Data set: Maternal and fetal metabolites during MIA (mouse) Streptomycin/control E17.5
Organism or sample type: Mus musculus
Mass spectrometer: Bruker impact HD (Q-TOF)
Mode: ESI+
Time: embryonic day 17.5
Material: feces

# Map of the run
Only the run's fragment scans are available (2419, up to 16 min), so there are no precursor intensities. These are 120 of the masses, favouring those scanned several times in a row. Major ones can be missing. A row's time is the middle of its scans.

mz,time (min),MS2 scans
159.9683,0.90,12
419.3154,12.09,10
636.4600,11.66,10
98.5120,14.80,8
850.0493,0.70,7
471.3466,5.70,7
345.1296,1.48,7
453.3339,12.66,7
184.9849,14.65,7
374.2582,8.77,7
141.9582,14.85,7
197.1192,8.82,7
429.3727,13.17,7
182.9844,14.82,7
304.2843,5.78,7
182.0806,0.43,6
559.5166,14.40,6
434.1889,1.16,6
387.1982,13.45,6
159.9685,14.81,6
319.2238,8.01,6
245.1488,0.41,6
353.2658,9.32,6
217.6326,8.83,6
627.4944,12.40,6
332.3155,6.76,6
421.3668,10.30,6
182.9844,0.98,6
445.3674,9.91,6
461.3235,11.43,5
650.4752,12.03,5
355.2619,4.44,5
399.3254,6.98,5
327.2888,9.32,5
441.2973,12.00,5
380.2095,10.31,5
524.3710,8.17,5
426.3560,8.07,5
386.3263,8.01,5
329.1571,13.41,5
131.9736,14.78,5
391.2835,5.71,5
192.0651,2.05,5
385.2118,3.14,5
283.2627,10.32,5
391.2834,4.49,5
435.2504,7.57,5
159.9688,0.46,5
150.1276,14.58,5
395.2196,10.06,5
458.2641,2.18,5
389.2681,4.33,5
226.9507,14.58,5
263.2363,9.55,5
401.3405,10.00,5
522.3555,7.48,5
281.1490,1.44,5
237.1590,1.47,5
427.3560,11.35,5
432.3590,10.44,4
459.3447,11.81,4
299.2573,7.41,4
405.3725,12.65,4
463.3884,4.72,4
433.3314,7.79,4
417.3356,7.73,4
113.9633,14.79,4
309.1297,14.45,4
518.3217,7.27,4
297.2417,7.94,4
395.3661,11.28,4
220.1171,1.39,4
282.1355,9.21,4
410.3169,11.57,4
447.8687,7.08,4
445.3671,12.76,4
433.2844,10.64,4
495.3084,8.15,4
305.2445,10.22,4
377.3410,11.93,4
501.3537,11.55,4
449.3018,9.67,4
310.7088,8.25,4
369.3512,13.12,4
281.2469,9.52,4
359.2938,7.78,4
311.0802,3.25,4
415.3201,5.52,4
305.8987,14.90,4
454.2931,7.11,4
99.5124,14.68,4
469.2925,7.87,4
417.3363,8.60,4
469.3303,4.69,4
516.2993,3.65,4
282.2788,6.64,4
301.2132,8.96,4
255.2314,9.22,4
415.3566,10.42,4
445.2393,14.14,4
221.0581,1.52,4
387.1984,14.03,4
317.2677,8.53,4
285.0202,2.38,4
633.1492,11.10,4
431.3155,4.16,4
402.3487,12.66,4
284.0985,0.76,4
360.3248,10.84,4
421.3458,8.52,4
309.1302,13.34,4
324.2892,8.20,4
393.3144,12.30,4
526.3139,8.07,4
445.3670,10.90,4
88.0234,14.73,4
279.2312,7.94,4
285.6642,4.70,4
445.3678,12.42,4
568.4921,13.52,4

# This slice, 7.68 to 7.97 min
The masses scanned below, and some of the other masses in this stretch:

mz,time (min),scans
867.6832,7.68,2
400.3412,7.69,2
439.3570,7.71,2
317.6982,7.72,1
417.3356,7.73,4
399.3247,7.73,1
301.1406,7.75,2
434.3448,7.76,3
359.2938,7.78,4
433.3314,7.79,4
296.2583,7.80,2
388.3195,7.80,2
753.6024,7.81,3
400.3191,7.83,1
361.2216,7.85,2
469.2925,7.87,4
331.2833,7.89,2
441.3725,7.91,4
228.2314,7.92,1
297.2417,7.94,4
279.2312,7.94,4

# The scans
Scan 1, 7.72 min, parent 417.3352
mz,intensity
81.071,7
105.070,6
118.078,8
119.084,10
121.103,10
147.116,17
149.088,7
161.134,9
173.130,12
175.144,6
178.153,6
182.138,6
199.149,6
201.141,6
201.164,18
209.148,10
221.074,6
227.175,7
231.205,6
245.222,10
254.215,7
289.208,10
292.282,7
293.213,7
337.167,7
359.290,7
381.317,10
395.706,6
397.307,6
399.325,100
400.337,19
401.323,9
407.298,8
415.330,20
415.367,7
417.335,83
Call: Composition C27H45O3+; not identified further. Confidence 1.00. Class: Steroids and steroid derivatives.
Annotated peaks:
  105.070: C8H9+
  147.116: C11H15+
  199.149: C15H19+
  201.164: C15H21+
  399.325: C27H43O2+ (H2O lost)
  417.335: precursor

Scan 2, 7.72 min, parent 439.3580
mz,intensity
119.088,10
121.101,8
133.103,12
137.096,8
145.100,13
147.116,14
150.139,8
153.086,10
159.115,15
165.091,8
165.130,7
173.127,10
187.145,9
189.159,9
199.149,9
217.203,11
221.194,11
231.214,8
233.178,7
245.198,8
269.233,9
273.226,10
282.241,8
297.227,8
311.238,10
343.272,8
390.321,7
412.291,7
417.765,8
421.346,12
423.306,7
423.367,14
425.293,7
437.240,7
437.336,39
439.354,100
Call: Tentative composition C30H47O2+. A better scan would help confirm this.

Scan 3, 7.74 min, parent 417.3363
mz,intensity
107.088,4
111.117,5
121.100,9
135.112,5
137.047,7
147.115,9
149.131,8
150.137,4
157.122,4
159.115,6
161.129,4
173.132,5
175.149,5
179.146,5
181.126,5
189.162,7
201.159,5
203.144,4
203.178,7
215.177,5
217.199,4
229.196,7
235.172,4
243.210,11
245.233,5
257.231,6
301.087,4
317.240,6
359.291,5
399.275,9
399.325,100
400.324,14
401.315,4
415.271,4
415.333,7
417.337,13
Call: C27H45O3+; most likely C27H44O3 as [M+H]+. No structure assigned. Confidence 0.71.
Annotated peaks:
  111.117: C8H15+
  121.100: C9H13+
  157.122: C9H17O2+
  173.132: C13H17+
  203.178: C15H23+
  243.210: C18H27+ (C9H18O3 lost)
  399.325: C27H43O2+ (H2O lost)
  417.337: precursor

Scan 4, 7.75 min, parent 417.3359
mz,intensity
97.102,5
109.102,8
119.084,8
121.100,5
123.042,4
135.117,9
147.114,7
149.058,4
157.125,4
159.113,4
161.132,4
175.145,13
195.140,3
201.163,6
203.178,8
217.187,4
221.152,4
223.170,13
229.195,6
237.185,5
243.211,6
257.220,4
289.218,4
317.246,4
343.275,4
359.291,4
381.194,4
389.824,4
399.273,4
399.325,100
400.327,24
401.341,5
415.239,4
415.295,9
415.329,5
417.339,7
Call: Composition C27H45O3+; not identified further. Confidence 1.00. Class: Steroids and steroid derivatives.
Ranked candidates for C27H44O3 [M+H]+:
  Tacalcitol, C=C1C(=CC=C2CCCC3(C)C2CCC3C(C)CCC(O)C(C)C)CC(O)CC1O (0.25)
  3-hydroxy-5-cholestenoic acid, CC(CCCC(C)C1CCC2C3CC=C4CC(O)CCC4(C)C3CCC12C)C(=O)O (0.12)
  not listed (0.63)
Annotated peaks:
  97.102: C7H13+
  109.102: C8H13+
  119.084: C9H11+
  161.132: C12H17+
  201.163: C15H21+
  229.195: C17H25+ (C10H20O3 lost)
  237.185: C15H25O2+ (C12H20O lost)
  399.325: C27H43O2+ (H2O lost)
  417.339: precursor

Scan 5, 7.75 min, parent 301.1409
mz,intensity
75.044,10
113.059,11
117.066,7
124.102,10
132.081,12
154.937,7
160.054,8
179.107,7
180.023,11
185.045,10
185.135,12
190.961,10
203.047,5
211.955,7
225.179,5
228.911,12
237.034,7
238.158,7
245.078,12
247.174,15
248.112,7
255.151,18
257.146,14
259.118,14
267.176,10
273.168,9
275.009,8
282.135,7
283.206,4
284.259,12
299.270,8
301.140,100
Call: Precursor loses C4H8 to 245.078. Low-mass fragments fit 132.081 C9H10N+, 113.059 C6H9O2+, 75.044 C3H7O2+. Formula: undetermined. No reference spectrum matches.

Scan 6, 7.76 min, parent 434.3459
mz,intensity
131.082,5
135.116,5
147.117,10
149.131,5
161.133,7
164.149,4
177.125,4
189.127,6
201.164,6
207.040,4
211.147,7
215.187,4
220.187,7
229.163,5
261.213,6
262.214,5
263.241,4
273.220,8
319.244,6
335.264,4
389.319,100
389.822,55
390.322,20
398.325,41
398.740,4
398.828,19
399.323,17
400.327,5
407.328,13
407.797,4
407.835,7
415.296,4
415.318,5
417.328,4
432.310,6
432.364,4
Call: Precursor loses 2 H2O to 398.325. Low-mass fragments fit 149.131 C11H17+. Formula: undetermined. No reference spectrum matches.

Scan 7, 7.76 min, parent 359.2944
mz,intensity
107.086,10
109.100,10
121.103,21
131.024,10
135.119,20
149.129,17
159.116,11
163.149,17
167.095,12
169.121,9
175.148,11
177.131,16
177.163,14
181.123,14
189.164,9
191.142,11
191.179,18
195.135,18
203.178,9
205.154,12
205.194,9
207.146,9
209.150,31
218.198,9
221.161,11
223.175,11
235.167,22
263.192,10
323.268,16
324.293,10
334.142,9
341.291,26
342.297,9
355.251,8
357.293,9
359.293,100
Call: Tentative composition C24H39O2+.

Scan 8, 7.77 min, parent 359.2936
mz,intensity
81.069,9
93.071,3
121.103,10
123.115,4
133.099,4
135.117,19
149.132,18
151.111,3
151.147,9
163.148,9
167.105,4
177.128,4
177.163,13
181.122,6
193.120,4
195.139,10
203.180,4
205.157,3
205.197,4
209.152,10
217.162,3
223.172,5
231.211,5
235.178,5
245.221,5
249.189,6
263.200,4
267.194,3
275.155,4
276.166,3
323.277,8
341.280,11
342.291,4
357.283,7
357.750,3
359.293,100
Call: Composition C24H39O2+; not identified further.

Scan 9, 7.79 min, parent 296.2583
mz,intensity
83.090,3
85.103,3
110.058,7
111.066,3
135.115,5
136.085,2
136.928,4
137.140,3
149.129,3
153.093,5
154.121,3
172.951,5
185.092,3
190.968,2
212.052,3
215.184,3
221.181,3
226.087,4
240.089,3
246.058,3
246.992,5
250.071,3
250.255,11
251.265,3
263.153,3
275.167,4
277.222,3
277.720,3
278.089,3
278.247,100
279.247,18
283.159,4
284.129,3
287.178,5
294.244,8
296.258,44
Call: Composition C18H34NO2+; not identified further. Confidence 0.98.
Annotated peaks:
  278.247: C18H32NO+ (H2O lost)
  296.258: precursor

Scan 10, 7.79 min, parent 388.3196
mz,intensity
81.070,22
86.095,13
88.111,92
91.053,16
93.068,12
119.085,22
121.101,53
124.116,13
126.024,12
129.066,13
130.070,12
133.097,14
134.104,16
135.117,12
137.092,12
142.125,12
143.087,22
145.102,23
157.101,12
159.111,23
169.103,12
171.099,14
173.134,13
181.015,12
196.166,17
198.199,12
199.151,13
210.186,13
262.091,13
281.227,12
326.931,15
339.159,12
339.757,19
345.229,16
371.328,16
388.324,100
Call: Low-mass fragments fit 157.101 C12H13+, 135.117 C10H15+, 133.097 C5H13N2O2+, 129.066 C5H9N2O2+, 121.101 C9H13+, 119.085 C9H11+, 88.111 C5H14N+. Formula candidates: C25H42NO2+ 0.10. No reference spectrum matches.

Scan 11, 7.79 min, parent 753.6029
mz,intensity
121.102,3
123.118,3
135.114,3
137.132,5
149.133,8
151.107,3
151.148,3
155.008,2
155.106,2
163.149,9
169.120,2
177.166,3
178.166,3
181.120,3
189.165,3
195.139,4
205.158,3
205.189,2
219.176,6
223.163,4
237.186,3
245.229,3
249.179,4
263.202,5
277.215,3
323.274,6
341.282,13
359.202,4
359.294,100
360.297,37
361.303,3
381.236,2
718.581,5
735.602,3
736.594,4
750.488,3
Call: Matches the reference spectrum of Lithocholic acid. Formula C24H40O3, ion [2M+H]+, structure CC(CCC(=O)O)C1CCC2C3CCC4CC(O)CCC4(C)C3CCC12C.
Annotated peaks:
  137.132: C10H17+
  149.133: C11H17+
  151.148: C11H19+
  205.158: C14H21O+
  277.215: C18H29O2+
  323.274: C24H35+
  341.282: C24H37O+
  359.294: C24H39O2+

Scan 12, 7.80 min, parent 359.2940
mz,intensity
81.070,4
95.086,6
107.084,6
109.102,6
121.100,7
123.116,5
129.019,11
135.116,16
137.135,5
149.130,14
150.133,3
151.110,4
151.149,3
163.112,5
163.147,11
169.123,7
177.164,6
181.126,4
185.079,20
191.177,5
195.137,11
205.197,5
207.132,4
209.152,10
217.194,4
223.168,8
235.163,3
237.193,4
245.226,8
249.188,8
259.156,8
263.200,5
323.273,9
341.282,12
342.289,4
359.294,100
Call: Comes out with scan 11, and together they fit one molecule, C24H40O3, as [2M+H]+ there and [M+H-H2O]+ here. The ion is then C24H39O2+.

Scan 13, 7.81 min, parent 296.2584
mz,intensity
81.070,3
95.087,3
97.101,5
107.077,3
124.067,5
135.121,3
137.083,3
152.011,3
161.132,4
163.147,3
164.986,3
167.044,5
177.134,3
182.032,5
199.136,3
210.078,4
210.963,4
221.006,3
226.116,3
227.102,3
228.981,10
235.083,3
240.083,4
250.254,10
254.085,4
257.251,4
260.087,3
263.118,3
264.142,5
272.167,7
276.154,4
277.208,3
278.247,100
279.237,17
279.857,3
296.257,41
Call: Composition C18H34NO2+; not identified further. Confidence 0.99.
Annotated peaks:
  97.101: C7H13+ (C11H21NO2 lost)
  278.247: C18H32NO+ (H2O lost)
  296.257: precursor

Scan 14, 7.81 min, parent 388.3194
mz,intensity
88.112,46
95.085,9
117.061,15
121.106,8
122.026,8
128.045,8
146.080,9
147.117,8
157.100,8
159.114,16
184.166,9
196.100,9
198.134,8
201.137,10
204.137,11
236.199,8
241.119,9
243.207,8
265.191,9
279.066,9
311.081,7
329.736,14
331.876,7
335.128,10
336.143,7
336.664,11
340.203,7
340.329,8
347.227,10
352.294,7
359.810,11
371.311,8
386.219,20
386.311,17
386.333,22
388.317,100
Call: Low-mass fragments fit 95.085 C7H11+, 88.112 C5H14N+. Formula: undetermined. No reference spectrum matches.

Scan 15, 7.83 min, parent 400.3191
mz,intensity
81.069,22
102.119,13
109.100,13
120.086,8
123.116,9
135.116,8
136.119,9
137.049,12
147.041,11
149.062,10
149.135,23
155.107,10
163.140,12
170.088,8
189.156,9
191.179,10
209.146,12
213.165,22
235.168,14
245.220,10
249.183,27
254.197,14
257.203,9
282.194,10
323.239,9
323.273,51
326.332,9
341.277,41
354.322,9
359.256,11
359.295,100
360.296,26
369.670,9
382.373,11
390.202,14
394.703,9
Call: Low-mass fragments fit 155.107 C9H15O2+, 135.116 C10H15+, 123.116 C9H15+, 109.100 C8H13+, 81.069 C6H9+. Formula: undetermined. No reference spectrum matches.

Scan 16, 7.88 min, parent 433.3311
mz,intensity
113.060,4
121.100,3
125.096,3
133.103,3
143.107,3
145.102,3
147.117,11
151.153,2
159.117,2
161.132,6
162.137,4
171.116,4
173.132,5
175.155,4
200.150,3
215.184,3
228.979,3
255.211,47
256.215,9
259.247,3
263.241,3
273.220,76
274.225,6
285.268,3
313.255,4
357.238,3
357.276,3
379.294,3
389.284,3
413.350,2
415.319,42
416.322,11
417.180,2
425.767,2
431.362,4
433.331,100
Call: C27H45O4+; most likely C27H44O4 as [M+H]+. No structure assigned. Confidence 0.94.
Annotated peaks:
  113.060: C6H9O2+
  143.107: C8H15O2+
  145.102: C11H13+
  147.117: C11H15+
  161.132: C12H17+
  171.116: C13H15+
  173.132: C13H17+
  255.211: C19H27+ (C8H18O4 lost)
  273.220: C19H29O+ (C8H16O3 lost)
  415.319: C27H43O3+ (H2O lost)
  433.331: precursor

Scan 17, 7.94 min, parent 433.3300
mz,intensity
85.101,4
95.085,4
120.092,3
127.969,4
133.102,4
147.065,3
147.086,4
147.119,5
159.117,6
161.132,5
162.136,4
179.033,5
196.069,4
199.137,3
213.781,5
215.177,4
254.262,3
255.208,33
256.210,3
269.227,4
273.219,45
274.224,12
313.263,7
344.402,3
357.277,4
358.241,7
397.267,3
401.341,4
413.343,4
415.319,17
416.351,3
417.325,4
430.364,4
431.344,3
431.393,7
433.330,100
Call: Tentative composition C27H45O4+.

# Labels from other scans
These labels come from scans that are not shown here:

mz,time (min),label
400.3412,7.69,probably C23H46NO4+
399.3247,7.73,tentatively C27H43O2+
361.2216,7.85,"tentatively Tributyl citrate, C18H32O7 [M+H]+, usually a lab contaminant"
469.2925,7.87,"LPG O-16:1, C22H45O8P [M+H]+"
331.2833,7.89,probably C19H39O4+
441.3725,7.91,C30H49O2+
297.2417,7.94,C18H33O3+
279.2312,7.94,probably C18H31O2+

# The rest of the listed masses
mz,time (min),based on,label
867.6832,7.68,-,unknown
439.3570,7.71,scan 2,tentatively C30H47O2+
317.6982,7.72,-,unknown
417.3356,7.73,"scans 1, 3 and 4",probably C27H44O3 [M+H]+
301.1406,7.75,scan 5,unknown
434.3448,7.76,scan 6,unknown
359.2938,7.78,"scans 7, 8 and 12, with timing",probably [M+H-H2O]+ of the molecule that gives 753.6024 (putatively Lithocholic acid)
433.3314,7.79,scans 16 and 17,probably C27H44O4 [M+H]+
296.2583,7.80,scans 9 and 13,C18H34NO2+
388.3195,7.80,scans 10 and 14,unknown
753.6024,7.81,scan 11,"putatively Lithocholic acid, C24H40O3 [2M+H]+"
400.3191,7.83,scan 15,unknown
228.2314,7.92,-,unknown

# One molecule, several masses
- At 7.81 min, 2 masses probably come from one molecule, putatively Lithocholic acid (C24H40O3): 753.6024 [2M+H]+ and 359.2938 [M+H-H2O]+.